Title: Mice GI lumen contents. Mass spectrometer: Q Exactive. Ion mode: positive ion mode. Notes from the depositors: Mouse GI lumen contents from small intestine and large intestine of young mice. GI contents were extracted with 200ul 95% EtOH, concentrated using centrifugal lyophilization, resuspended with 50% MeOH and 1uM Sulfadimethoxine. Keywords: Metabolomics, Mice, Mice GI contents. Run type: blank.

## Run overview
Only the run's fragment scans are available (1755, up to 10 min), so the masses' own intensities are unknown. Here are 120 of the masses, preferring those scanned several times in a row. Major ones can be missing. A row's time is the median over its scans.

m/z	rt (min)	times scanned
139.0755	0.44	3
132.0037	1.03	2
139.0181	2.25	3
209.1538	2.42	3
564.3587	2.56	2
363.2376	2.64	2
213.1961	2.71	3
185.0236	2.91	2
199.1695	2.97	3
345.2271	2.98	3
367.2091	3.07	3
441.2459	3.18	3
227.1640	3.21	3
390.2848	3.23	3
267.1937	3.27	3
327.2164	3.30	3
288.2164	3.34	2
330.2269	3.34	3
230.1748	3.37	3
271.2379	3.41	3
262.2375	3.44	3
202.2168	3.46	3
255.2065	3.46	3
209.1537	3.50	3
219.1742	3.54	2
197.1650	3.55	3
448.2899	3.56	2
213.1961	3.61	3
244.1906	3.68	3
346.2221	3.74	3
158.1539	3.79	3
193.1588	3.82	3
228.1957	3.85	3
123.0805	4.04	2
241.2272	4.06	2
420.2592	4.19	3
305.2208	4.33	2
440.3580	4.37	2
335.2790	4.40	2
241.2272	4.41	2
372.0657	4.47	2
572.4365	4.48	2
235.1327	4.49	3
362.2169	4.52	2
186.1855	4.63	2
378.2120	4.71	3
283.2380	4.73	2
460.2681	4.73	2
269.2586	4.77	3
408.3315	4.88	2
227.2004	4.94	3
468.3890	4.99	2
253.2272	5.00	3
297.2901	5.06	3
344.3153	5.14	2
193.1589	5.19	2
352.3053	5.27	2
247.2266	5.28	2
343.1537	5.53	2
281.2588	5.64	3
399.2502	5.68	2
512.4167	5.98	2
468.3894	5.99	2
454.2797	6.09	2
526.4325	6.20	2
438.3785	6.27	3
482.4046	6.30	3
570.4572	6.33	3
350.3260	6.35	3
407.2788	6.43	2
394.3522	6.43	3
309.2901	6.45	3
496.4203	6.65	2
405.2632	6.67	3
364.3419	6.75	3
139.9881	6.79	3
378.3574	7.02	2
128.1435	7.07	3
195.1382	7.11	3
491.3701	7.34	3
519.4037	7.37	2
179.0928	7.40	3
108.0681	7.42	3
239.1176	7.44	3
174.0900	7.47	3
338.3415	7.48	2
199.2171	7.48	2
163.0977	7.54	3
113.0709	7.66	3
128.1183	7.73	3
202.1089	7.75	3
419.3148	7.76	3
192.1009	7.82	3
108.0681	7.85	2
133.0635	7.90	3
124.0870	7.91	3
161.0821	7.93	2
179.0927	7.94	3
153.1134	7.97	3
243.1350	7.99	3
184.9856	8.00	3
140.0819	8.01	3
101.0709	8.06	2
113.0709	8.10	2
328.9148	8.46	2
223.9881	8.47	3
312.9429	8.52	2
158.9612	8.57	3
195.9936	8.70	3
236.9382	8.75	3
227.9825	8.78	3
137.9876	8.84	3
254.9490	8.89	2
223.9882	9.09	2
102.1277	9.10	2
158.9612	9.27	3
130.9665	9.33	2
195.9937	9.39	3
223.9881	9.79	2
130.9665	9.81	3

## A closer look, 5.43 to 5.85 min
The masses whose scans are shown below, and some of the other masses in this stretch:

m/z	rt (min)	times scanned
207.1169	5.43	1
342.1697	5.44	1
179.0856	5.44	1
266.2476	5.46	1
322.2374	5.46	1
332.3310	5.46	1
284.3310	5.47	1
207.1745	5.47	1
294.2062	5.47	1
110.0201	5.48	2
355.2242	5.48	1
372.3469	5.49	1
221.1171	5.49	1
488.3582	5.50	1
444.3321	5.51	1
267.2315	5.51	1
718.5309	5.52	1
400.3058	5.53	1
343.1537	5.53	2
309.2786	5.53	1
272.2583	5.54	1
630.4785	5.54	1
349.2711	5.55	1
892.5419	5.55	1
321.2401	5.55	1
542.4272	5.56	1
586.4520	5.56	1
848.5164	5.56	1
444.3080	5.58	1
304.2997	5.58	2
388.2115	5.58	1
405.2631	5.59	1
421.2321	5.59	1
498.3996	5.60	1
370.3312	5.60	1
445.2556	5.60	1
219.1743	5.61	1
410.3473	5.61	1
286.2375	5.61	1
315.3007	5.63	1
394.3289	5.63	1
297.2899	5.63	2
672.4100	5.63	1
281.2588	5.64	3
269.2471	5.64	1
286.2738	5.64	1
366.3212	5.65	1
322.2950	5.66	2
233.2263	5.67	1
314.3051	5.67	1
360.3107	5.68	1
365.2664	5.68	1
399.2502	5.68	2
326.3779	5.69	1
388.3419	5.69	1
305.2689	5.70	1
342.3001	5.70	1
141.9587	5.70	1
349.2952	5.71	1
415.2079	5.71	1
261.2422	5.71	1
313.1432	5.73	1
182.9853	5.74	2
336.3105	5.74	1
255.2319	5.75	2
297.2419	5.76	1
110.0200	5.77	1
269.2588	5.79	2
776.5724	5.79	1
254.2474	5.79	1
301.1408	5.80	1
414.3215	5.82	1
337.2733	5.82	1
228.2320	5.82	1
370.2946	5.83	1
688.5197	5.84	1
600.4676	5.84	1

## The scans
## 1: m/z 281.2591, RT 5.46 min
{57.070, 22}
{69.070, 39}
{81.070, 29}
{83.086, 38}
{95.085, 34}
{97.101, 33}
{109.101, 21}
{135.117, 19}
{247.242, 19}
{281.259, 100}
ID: By mass alone: 135.117 C10H15+, 109.101 C8H13+, 97.101 C7H13+, 95.085 C7H11+, 83.086 C6H11+, 81.070 C6H9+, 69.070 C5H9+, 57.070 C4H9+. Ranked ion formulas (unconfirmed): C17H33N2O+ 0.20.

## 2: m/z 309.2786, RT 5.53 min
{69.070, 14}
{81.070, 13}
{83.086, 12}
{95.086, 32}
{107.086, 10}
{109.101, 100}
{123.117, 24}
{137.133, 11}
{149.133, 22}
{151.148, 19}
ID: The ion is C20H37O2+. (p = 1.00).
Peak assignments: m/z 151.148 C11H19+; m/z 149.133 C11H17+; m/z 137.133 C10H17+; m/z 109.101 C8H13+; m/z 107.086 C8H11+; m/z 95.086 C7H11+; m/z 83.086 C6H11+; m/z 81.070 C6H9+; m/z 69.070 C5H9+

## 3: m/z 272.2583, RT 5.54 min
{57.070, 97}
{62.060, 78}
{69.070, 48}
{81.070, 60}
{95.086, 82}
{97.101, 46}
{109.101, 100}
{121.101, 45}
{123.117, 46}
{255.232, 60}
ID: NAE 14:0, C16H33NO2, [M+H]+; N-acylethanolamine by its class-specific fragments.
Peak assignments: m/z 255.232 C16H31O2+ (NH3 lost); m/z 109.101 C8H13+; m/z 97.101 C7H13+; m/z 95.086 C7H11+; m/z 81.070 C6H9+; m/z 69.070 C5H9+; m/z 62.060 C2H8NO+; m/z 57.070 C4H9+

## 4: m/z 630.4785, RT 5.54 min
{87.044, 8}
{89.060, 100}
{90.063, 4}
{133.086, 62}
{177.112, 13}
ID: C31H68NO11+; most likely C31H64O11 as [M+NH4]+. No structure assigned. (p = 0.92). Class: Organooxygen compounds.
Ranked candidates for C31H64O11 [M+NH4]+: CCCCCCCCCCCOCCOCCOCCOCCOCCOCCOCCOCCOCCOCCO: 25%; CCCCCC(CCCCC)OCCOCCOCCOCCOCCOCCOCCOCCOCCOCCO: 10%; CCCCCCCCCC(C)OCCOCCOCCOCCOCCOCCOCCOCCOCCOCCO (in silico): 3%; something else: 62%
Peak assignments: m/z 177.112 C8H17O4+; m/z 133.086 C6H13O3+; m/z 89.060 C4H9O2+; m/z 87.044 C4H7O2+

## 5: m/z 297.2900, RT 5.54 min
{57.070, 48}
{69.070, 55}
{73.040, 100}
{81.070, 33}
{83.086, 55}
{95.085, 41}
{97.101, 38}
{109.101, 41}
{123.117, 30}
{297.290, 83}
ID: [M+H]+ of C18H36N2O; a weak lead is [(Z)-heptadec-8-enyl]urea, CCCCCCCCC=CCCCCCCCNC(N)=O or something close to it. (p = 0.64).
Peak assignments: m/z 297.290 C18H37N2O+ precursor; m/z 109.101 C8H13+; m/z 97.101 C7H13+; m/z 95.085 C7H11+; m/z 83.086 C6H11+; m/z 81.070 C6H9+; m/z 73.040 C2H5N2O+; m/z 69.070 C5H9+; m/z 57.070 C4H9+

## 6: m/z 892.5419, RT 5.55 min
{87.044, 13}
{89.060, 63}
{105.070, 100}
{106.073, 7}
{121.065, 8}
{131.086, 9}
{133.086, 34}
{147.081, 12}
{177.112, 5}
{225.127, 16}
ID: C48H78NO14+; most likely C48H74O14 as [M+NH4]+. No structure assigned. (p = 0.94). Class: Benzene and substituted derivatives.
Peak assignments: m/z 225.127 C16H17O+; m/z 147.081 C10H11O+; m/z 131.086 C10H11+; m/z 121.065 C8H9O+; m/z 105.070 C8H9+; m/z 87.044 C4H7O2+

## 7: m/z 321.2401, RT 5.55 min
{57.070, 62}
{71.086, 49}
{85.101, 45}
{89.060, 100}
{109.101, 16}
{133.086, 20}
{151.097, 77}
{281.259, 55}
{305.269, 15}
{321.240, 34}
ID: Best ion formula, uncertain: C18H34NaO3+. This ion alone may not settle the call. (p = 0.59).
Peak assignments: m/z 321.240 C18H34NaO3+ precursor; m/z 109.101 C8H13+; m/z 85.101 C6H13+; m/z 71.086 C5H11+; m/z 57.070 C4H9+

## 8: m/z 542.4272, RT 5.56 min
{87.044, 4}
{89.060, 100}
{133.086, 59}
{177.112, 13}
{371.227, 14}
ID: C27H60NO9+; most likely C27H56O9 as [M+NH4]+. No structure assigned. (p = 0.99). Class: Organooxygen compounds.
Ranked candidates for C27H56O9 [M+NH4]+: CCCCCCCCCCCOCCOCCOCCOCCOCCOCCOCCOCCO: 18%; CCCCCCCCCC(C)OCCOCCOCCOCCOCCOCCOCCOCCO (in silico): 10%; CCCCCCCCC(CC)OCCOCCOCCOCCOCCOCCOCCOCCO (in silico): 4%; something else: 68%
Peak assignments: m/z 371.227 C16H35O9+; m/z 177.112 C8H17O4+; m/z 133.086 C6H13O3+; m/z 89.060 C4H9O2+; m/z 87.044 C4H7O2+

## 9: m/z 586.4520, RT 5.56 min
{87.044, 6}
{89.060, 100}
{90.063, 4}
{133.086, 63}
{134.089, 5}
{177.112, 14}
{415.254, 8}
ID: C29H64NO10+; most likely C29H60O10 as [M+NH4]+. No structure assigned. (p = 0.97). Class: Organooxygen compounds.
Ranked candidates for C29H60O10 [M+NH4]+: CCCCCCCCCCCOCCOCCOCCOCCOCCOCCOCCOCCOCCO: 17%; CCCCCCCCCC(C)OCCOCCOCCOCCOCCOCCOCCOCCOCCO (in silico): 5%; something else: 78%
Peak assignments: m/z 415.254 C18H39O10+; m/z 177.112 C8H17O4+; m/z 133.086 C6H13O3+; m/z 89.060 C4H9O2+; m/z 87.044 C4H7O2+

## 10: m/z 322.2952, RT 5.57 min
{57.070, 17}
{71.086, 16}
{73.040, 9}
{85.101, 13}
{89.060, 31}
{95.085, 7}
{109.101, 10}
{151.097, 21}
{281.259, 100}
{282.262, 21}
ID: The ion is C17H40NO4+. A better scan would help confirm this.

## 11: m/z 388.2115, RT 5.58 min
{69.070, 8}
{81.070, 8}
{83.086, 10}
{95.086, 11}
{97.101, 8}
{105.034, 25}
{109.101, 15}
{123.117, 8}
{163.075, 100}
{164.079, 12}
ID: The ion is C22H30NO5+. (p = 0.98).
Peak assignments: m/z 163.075 C10H11O2+; m/z 109.101 C8H13+; m/z 105.034 C7H5O+; m/z 97.101 C7H13+; m/z 95.086 C7H11+; m/z 83.086 C6H11+; m/z 81.070 C6H9+; m/z 69.070 C5H9+

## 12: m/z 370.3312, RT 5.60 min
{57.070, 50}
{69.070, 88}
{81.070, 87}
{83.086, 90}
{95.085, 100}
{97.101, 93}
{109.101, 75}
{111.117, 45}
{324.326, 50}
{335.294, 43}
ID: C22H44NO3+; most likely C22H43NO3 as [M+H]+. No structure assigned. (p = 0.78).
Peak assignments: m/z 335.294 C22H39O2+ (H2O + NH3 lost); m/z 324.326 C21H42NO+ (CH2O2 lost); m/z 111.117 C8H15+; m/z 109.101 C8H13+; m/z 97.101 C7H13+; m/z 95.085 C7H11+; m/z 83.086 C6H11+; m/z 81.070 C6H9+; m/z 69.070 C5H9+; m/z 57.070 C4H9+

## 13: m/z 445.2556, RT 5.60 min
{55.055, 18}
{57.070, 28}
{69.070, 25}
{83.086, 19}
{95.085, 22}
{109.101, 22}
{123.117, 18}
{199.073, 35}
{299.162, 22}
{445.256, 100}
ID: Best ion formula, uncertain: C24H38NaO6+. (p = 0.83).
Peak assignments: m/z 445.256 C24H38NaO6+ precursor; m/z 299.162 C17H24NaO3+; m/z 199.073 C11H12NaO2+; m/z 109.101 C8H13+; m/z 95.085 C7H11+; m/z 83.086 C6H11+; m/z 69.070 C5H9+; m/z 57.070 C4H9+; m/z 55.055 C4H7+

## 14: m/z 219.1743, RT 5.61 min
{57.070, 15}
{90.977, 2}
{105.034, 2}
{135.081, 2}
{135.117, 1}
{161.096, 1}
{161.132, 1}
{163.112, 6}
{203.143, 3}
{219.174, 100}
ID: C15H23O+; most likely C15H22O as [M+H]+. No structure assigned. (p = 0.91).
Ranked candidates: 3,5-Di-tert-butylbenzaldehyde, CC(C)(C)c1cc(C=O)cc(C(C)(C)C)c1 as [M+H]+: 19%; 3,5-Di-tert-butyl-4-hydroxybenzyl alcohol, CC(C)(C)c1cc(CO)cc(C(C)(C)C)c1O as [M+H-H2O]+: 5%; something else: 76%
Peak assignments: m/z 219.174 C15H23O+ precursor; m/z 203.143 C14H19O+ (CH4 lost); m/z 163.112 C11H15O+ (C4H8 lost); m/z 161.132 C12H17+ (C3H6O lost); m/z 161.096 C11H13O+ (C4H10 lost); m/z 135.117 C10H15+ (C5H8O lost); m/z 135.081 C9H11O+ (C6H12 lost); m/z 105.034 C7H5O+; m/z 57.070 C4H9+

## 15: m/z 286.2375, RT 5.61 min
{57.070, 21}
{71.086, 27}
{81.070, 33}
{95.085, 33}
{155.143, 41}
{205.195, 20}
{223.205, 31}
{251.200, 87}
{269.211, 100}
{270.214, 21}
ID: The ion is C16H32NO3+. (p = 0.99).
Peak assignments: m/z 269.211 C16H29O3+ (NH3 lost); m/z 251.200 C16H27O2+ (H2O + NH3 lost); m/z 223.205 C15H27O+ (CH5NO2 lost); m/z 205.195 C15H25+; m/z 155.143 C10H19O+; m/z 95.085 C7H11+; m/z 81.070 C6H9+; m/z 71.086 C5H11+; m/z 57.070 C4H9+

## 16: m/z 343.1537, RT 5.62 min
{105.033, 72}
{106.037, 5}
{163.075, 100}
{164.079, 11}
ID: Tentatively Di(propylene glycol) dibenzoate, CC(COCC(C)OC(=O)c1ccccc1)OC(=O)c1ccccc1 (C20H22O5, [M+H]+). (p = 0.61). Class: Benzene and substituted derivatives.
Ranked candidates for C20H22O5 [M+H]+: Di(propylene glycol) dibenzoate, CC(COCC(C)OC(=O)c1ccccc1)OC(=O)c1ccccc1: 61%; 2-(2-benzoyloxypropoxy)propyl benzoate, CC(COC(=O)c1ccccc1)OCC(C)OC(=O)c1ccccc1: 11%; 3-(3-benzoyloxypropoxy)propyl benzoate, O=C(OCCCOCCCOC(=O)c1ccccc1)c1ccccc1: 10%; 2-(1-benzoyloxypropan-2-yloxy)propyl benzoate, CC(COC(=O)c1ccccc1)OC(C)COC(=O)c1ccccc1: 9%; something else: 9%
Peak assignments: m/z 163.075 C10H11O2+; m/z 105.033 C7H5O+

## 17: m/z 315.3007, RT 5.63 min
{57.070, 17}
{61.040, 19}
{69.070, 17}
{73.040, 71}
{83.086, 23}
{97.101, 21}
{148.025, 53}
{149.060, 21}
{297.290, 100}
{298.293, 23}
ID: C18H39N2O2+; most likely C18H38N2O2 as [M+H]+. No structure assigned. (p = 0.93).
Peak assignments: m/z 297.290 C18H37N2O+ (H2O lost); m/z 97.101 C7H13+; m/z 83.086 C6H11+; m/z 73.040 C2H5N2O+; m/z 69.070 C5H9+; m/z 57.070 C4H9+

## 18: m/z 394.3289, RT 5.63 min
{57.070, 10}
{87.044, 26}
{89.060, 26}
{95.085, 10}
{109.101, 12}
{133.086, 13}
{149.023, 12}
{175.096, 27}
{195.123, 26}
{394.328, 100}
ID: By mass alone: 133.086 C6H13O3+, 109.101 C8H13+, 95.085 C7H11+, 89.060 C4H9O2+, 87.044 C4H7O2+, 57.070 C4H9+. Commonly read as 133.086 (polyethylene glycol unit), 89.060 (polyethylene glycol unit), though other structures fit.

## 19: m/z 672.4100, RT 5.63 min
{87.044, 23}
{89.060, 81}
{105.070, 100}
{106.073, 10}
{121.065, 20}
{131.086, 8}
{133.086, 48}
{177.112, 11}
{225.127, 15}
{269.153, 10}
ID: Ranked ion formulas (unconfirmed): C38H58NO9+ 0.78. Under C38H58NO9+: assigned product ions: 269.153 C18H21O2+, 225.127 C16H17O+, 131.086 C10H11+, 121.065 C8H9O+, 105.070 C8H9+, 87.044 C4H7O2+.

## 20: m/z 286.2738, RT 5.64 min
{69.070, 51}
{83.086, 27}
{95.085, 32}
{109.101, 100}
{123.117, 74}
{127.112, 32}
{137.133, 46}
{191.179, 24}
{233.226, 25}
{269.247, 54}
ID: C17H36NO2+; most likely C17H32O2 as [M+NH4]+. No structure assigned. (p = 0.96).
Peak assignments: m/z 269.247 C17H33O2+ (NH3 lost); m/z 233.226 C17H29+ (2 H2O + NH3 lost); m/z 191.179 C14H23+; m/z 137.133 C10H17+; m/z 127.112 C8H15O+; m/z 109.101 C8H13+; m/z 95.085 C7H11+; m/z 83.086 C6H11+; m/z 69.070 C5H9+

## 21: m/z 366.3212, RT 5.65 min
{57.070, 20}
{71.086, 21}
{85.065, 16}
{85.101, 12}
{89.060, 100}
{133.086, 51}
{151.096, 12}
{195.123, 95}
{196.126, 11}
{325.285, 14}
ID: C19H44NO5+; most likely C19H40O5 as [M+NH4]+. No structure assigned. (p = 0.95). Class: Organooxygen compounds.
Ranked candidates for C19H40O5 [M+NH4]+: 2-[2-[2-(2-undecoxyethoxy)ethoxy]ethoxy]ethanol, CCCCCCCCCCCOCCOCCOCCOCCO: 50%; 2-[2-[2-[2-(9-methyldecoxy)ethoxy]ethoxy]ethoxy]ethanol, CC(C)CCCCCCCCOCCOCCOCCOCCO: 4%; something else: 46%
Peak assignments: m/z 195.123 C8H19O5+; m/z 151.096 C6H15O4+; m/z 85.101 C6H13+; m/z 85.065 C5H9O+; m/z 71.086 C5H11+; m/z 57.070 C4H9+

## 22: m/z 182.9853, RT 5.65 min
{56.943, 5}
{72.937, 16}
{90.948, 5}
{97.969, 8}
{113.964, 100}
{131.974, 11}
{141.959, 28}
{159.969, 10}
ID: Likely inorganic or metal-containing ion. (p = 0.80)

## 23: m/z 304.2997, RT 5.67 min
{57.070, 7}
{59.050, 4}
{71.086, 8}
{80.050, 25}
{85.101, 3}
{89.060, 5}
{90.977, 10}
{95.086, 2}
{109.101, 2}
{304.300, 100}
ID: Likely Cetylpyridinium, CCCCCCCCCCCCCCCC[n+]1ccccc1 or a close isomer (C21H38N, [M]+). (p = 0.79). Class: Pyridines and derivatives.
Peak assignments: m/z 304.300 C21H38N+ precursor; m/z 109.101 C8H13+; m/z 95.086 C7H11+; m/z 85.101 C6H13+; m/z 80.050 C5H6N+; m/z 71.086 C5H11+; m/z 57.070 C4H9+

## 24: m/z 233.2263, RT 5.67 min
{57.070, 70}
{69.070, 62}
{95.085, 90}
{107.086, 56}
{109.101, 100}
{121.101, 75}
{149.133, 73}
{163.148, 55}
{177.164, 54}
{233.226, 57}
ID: Appears at about the same time as scan 20, and together they fit one molecule, C17H32O2, as [M+NH4]+ there and [M+H-2H2O]+ here. So this ion is probably C17H29+.
Peak assignments: m/z 233.226 C17H29+ precursor; m/z 177.164 C13H21+ (C4H8 lost); m/z 163.148 C12H19+ (C5H10 lost); m/z 149.133 C11H17+ (C6H12 lost); m/z 109.101 C8H13+; m/z 107.086 C8H11+; m/z 95.085 C7H11+; m/z 69.070 C5H9+; m/z 57.070 C4H9+

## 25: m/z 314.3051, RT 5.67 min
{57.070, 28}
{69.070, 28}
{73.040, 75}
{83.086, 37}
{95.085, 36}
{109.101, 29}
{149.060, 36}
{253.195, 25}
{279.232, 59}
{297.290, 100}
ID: Best ion formula, uncertain: C19H40NO2+. The call may need more than this one scan.

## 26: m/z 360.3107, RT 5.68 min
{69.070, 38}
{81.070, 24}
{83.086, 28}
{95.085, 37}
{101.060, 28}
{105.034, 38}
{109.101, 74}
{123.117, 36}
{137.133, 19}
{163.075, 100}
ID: C20H42NO4+; most likely C20H38O4 as [M+NH4]+. No structure assigned. (p = 0.85).
Peak assignments: m/z 137.133 C10H17+; m/z 109.101 C8H13+; m/z 105.034 C7H5O+; m/z 101.060 C5H9O2+; m/z 95.085 C7H11+; m/z 83.086 C6H11+; m/z 81.070 C6H9+; m/z 69.070 C5H9+

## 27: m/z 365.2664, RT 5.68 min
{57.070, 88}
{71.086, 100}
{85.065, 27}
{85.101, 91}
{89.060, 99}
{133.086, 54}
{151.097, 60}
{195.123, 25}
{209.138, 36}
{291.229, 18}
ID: Elutes with scan 26, and the two masses fit one molecule, C20H38O4, as [M+NH4]+ there and [M+Na]+ here. The ion is then C20H38NaO4+.
Peak assignments: m/z 291.229 C17H32NaO2+ (C3H6O2 lost); m/z 151.097 C6H15O4+; m/z 85.101 C6H13+; m/z 85.065 C5H9O+; m/z 71.086 C5H11+; m/z 57.070 C4H9+

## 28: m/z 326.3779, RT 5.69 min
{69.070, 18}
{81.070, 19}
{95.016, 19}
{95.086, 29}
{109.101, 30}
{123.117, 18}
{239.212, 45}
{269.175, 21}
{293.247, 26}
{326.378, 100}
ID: Best ion formula, uncertain: C22H48N+.

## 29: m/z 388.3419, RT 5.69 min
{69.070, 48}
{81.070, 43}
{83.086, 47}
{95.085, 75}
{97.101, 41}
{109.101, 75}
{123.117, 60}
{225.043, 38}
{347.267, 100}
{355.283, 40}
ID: C22H46NO4+; most likely C22H42O4 as [M+NH4]+. No structure assigned. (p = 0.97).
Peak assignments: m/z 109.101 C8H13+; m/z 97.101 C7H13+; m/z 95.085 C7H11+; m/z 83.086 C6H11+; m/z 81.070 C6H9+; m/z 69.070 C5H9+

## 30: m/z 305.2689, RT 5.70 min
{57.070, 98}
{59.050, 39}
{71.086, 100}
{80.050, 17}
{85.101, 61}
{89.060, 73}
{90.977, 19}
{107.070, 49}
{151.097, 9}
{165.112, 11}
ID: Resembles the [M+H]+ spectrum of Triethylene Glycol Monododecyl Ether (CCCCCCCCCCCCOCCOCCOCCO, m/z 319.2843); the precursor differs by -CH2. 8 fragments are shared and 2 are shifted. Likely C17H36O4, observed as [M+H]+. The formula is firmer than the structure.
Peak assignments: m/z 151.097 C6H15O4+; m/z 107.070 C4H11O3+; m/z 85.101 C6H13+; m/z 71.086 C5H11+; m/z 59.050 C3H7O+; m/z 57.070 C4H9+

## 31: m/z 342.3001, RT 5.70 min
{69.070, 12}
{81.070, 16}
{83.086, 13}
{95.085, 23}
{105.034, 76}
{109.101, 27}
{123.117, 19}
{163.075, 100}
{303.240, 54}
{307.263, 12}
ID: C20H40NO3+; most likely C20H36O3 as [M+NH4]+. No structure assigned. (p = 0.78).
Peak assignments: m/z 307.263 C20H35O2+ (H2O + NH3 lost); m/z 109.101 C8H13+; m/z 105.034 C7H5O+; m/z 95.085 C7H11+; m/z 83.086 C6H11+; m/z 81.070 C6H9+; m/z 69.070 C5H9+

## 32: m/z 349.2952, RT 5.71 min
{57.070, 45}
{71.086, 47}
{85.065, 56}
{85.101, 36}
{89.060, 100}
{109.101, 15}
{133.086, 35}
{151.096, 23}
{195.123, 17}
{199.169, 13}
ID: Comes out with scan 21, and the two masses fit one molecule, C19H40O5, as [M+NH4]+ there and [M+H]+ here. [M+H]+ of C19H40O5; a weak lead is 2-[2-[2-(2-undecoxyethoxy)ethoxy]ethoxy]ethanol, CCCCCCCCCCCOCCOCCOCCOCCO or something close to it. (p = 0.67). Class: Organooxygen compounds.
Peak assignments: m/z 195.123 C8H19O5+; m/z 151.096 C6H15O4+; m/z 109.101 C8H13+; m/z 85.101 C6H13+; m/z 85.065 C5H9O+; m/z 71.086 C5H11+; m/z 57.070 C4H9+

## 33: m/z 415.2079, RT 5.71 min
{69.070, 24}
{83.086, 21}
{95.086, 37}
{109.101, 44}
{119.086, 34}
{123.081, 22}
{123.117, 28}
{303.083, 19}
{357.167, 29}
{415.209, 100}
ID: By mass alone: 123.081 C8H11O+, 119.086 C9H11+, 109.101 C8H13+, 95.086 C7H11+, 83.086 C6H11+, 69.070 C5H9+. Ranked ion formulas (unconfirmed): C20H35N2O3S2+ 0.27.

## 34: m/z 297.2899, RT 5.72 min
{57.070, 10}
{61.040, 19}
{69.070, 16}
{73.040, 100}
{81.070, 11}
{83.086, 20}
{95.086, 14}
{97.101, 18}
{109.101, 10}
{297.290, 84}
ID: Comes out with scan 17, and the two masses fit one molecule, C18H38N2O2, as [M+H]+ there and [M+H-H2O]+ here. So this ion is probably C18H37N2O+.
Peak assignments: m/z 297.290 C18H37N2O+ precursor; m/z 109.101 C8H13+; m/z 97.101 C7H13+; m/z 95.086 C7H11+; m/z 83.086 C6H11+; m/z 81.070 C6H9+; m/z 73.040 C2H5N2O+; m/z 69.070 C5H9+; m/z 57.070 C4H9+

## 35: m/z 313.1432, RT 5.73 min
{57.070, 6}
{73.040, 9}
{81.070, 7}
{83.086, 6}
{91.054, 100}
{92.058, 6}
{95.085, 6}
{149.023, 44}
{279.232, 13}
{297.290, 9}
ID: Likely Benzyl butyl phthalate, CCCCOC(=O)c1ccccc1C(=O)OCc1ccccc1 or a close isomer (C19H20O4, [M+H]+). (p = 0.87). Class: Benzene and substituted derivatives.
Peak assignments: m/z 149.023 C8H5O3+; m/z 95.085 C7H11+; m/z 91.054 C7H7+; m/z 83.086 C6H11+; m/z 81.070 C6H9+; m/z 57.070 C4H9+

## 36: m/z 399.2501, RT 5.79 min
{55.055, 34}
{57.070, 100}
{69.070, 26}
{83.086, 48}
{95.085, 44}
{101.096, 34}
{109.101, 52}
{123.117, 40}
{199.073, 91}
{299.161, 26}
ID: Tentatively Tri(butoxyethyl)phosphate, CCCCOCCOP(=O)(OCCOCCCC)OCCOCCCC (C18H39O7P, [M+H]+). (p = 0.67).
Ranked candidates for C18H39O7P [M+H]+: Tri(butoxyethyl)phosphate, CCCCOCCOP(=O)(OCCOCCCC)OCCOCCCC: 67%; tris[2-(2-methylpropoxy)ethyl] phosphate, CC(C)COCCOP(=O)(OCCOCC(C)C)OCCOCC(C)C: 3%; tris(2-butan-2-yloxyethyl) phosphate, CCC(C)OCCOP(=O)(OCCOC(C)CC)OCCOC(C)CC: 3%; something else: 27%
Peak assignments: m/z 299.161 C12H28O6P+; m/z 199.073 C6H16O5P+; m/z 109.101 C8H13+; m/z 101.096 C6H13O+; m/z 95.085 C7H11+; m/z 83.086 C6H11+; m/z 69.070 C5H9+; m/z 57.070 C4H9+; m/z 55.055 C4H7+

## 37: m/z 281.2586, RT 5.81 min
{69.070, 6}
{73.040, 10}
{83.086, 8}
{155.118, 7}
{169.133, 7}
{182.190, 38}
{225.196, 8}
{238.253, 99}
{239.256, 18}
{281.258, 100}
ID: C17H33N2O+; most likely C17H32N2O as [M+H]+. No structure assigned. (p = 0.78).
Peak assignments: m/z 281.258 C17H33N2O+ precursor; m/z 238.253 C16H32N+ (HNCO lost); m/z 225.196 C13H25N2O+ (C4H8 lost); m/z 182.190 C12H24N+ (C5H9NO lost); m/z 169.133 C9H17N2O+; m/z 155.118 C8H15N2O+; m/z 83.086 C6H11+; m/z 73.040 C2H5N2O+; m/z 69.070 C5H9+

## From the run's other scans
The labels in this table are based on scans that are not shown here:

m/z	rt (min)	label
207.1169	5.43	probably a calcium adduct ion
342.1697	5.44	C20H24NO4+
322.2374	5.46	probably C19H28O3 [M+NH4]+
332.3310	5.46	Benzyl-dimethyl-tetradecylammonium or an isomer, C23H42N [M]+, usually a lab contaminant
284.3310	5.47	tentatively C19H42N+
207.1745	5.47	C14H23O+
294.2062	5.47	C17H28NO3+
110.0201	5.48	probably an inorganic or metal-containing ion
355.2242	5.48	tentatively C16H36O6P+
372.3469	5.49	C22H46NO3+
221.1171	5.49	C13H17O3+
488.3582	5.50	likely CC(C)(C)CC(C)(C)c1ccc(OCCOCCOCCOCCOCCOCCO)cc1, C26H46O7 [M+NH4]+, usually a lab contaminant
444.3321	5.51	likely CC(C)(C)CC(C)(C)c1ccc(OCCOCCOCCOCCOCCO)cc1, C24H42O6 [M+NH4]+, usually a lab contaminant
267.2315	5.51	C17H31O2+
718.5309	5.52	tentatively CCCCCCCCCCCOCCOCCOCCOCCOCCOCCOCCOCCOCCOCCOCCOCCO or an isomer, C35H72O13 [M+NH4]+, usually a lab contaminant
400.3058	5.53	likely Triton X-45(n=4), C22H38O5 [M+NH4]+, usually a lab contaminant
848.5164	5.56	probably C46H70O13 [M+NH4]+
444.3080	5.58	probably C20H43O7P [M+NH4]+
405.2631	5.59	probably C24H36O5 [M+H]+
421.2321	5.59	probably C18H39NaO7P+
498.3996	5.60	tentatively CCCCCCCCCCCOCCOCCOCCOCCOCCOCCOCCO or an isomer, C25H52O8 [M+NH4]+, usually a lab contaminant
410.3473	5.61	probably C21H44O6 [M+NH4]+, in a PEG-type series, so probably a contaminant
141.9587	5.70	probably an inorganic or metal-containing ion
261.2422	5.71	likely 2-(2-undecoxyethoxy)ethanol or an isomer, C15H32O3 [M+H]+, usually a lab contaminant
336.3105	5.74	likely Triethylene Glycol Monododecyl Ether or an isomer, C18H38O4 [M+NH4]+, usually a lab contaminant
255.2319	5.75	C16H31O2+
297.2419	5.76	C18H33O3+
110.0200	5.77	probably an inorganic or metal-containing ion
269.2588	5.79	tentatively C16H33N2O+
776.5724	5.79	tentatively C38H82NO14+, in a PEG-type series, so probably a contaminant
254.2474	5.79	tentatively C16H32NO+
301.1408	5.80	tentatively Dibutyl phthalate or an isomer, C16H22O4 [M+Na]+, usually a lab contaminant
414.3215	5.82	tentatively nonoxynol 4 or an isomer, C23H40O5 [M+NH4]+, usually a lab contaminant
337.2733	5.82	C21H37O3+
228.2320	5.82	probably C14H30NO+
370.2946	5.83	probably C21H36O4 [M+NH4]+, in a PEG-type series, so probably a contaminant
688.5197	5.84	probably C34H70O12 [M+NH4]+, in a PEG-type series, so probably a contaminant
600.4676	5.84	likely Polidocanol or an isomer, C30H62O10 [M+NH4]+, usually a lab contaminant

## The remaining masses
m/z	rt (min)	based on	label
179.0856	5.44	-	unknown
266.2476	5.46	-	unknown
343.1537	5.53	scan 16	tentatively Di(propylene glycol) dibenzoate, C20H22O5 [M+H]+, usually a lab contaminant
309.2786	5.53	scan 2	C20H37O2+
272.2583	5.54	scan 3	NAE 14:0, C16H33NO2 [M+H]+
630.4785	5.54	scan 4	probably C31H64O11 [M+NH4]+, in a PEG-type series, so probably a contaminant
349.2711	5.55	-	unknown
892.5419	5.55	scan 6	probably C48H74O14 [M+NH4]+
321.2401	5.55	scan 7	tentatively C18H34NaO3+
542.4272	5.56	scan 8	probably C27H56O9 [M+NH4]+, in a PEG-type series, so probably a contaminant
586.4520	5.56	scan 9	probably C29H60O10 [M+NH4]+, in a PEG-type series, so probably a contaminant
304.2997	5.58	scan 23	likely Cetylpyridinium or an isomer, C21H38N [M]+, usually a lab contaminant
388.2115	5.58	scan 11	C22H30NO5+
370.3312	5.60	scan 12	probably C22H43NO3 [M+H]+
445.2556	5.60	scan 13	tentatively C24H38NaO6+
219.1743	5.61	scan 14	probably C15H22O [M+H]+
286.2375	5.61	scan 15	C16H32NO3+
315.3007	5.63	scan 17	probably C18H38N2O2 [M+H]+
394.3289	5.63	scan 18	unknown
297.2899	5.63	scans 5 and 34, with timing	tentatively [(Z)-heptadec-8-enyl]urea or an isomer, C18H36N2O [M+H]+, though it may just be [M+H-H2O]+ of the molecule that gives 315.3007 (C18H38N2O2)
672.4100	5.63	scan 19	unknown
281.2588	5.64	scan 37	probably C17H32N2O [M+H]+
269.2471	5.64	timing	probably [M+H]+ of the molecule that gives 286.2738 (C17H32O2)
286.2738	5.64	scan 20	probably C17H32O2 [M+NH4]+
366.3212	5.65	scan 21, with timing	probably [M+NH4]+ of the molecule that gives 349.2952 (C19H40O5), usually a lab contaminant
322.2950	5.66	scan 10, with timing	probably [M+NH4]+ of the molecule that gives 305.2689 (C17H36O4)
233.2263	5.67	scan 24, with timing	probably [M+H-2H2O]+ of the molecule that gives 286.2738 (C17H32O2)
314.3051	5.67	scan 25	tentatively C19H40NO2+
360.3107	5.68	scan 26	probably C20H38O4 [M+NH4]+
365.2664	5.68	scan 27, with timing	probably [M+Na]+ of the molecule that gives 360.3107 (C20H38O4)
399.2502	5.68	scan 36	tentatively Tri(butoxyethyl)phosphate, C18H39O7P [M+H]+, usually a lab contaminant
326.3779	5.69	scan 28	tentatively C22H48N+
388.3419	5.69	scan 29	probably C22H42O4 [M+NH4]+
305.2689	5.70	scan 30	probably C17H36O4 [M+H]+
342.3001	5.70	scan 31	probably C20H36O3 [M+NH4]+
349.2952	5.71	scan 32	tentatively 2-[2-[2-(2-undecoxyethoxy)ethoxy]ethoxy]ethanol or an isomer, C19H40O5 [M+H]+, usually a lab contaminant
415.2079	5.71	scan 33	unknown
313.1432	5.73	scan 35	likely Benzyl butyl phthalate or an isomer, C19H20O4 [M+H]+, usually a lab contaminant
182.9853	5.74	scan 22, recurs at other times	probably an inorganic or metal-containing ion (perhaps background, or a peak's tail)

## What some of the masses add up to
- At 5.64 min, 3 masses probably come from one molecule, C17H32O2: 286.2738 [M+NH4]+, 269.2471 [M+H]+ and 233.2263 [M+H-2H2O]+.
- At 5.68 min, 2 masses probably come from one molecule, C20H38O4: 360.3107 [M+NH4]+ and 365.2664 [M+Na]+.
- At 5.70 min, 2 masses probably come from one molecule, C17H36O4: 305.2689 [M+H]+ and 322.2950 [M+NH4]+.
- At 5.71 min, 2 masses probably come from one molecule, tentatively 2-[2-[2-(2-undecoxyethoxy)ethoxy]ethoxy]ethanol or an isomer (C19H40O5), usually a lab contaminant: 349.2952 [M+H]+ and 366.3212 [M+NH4]+.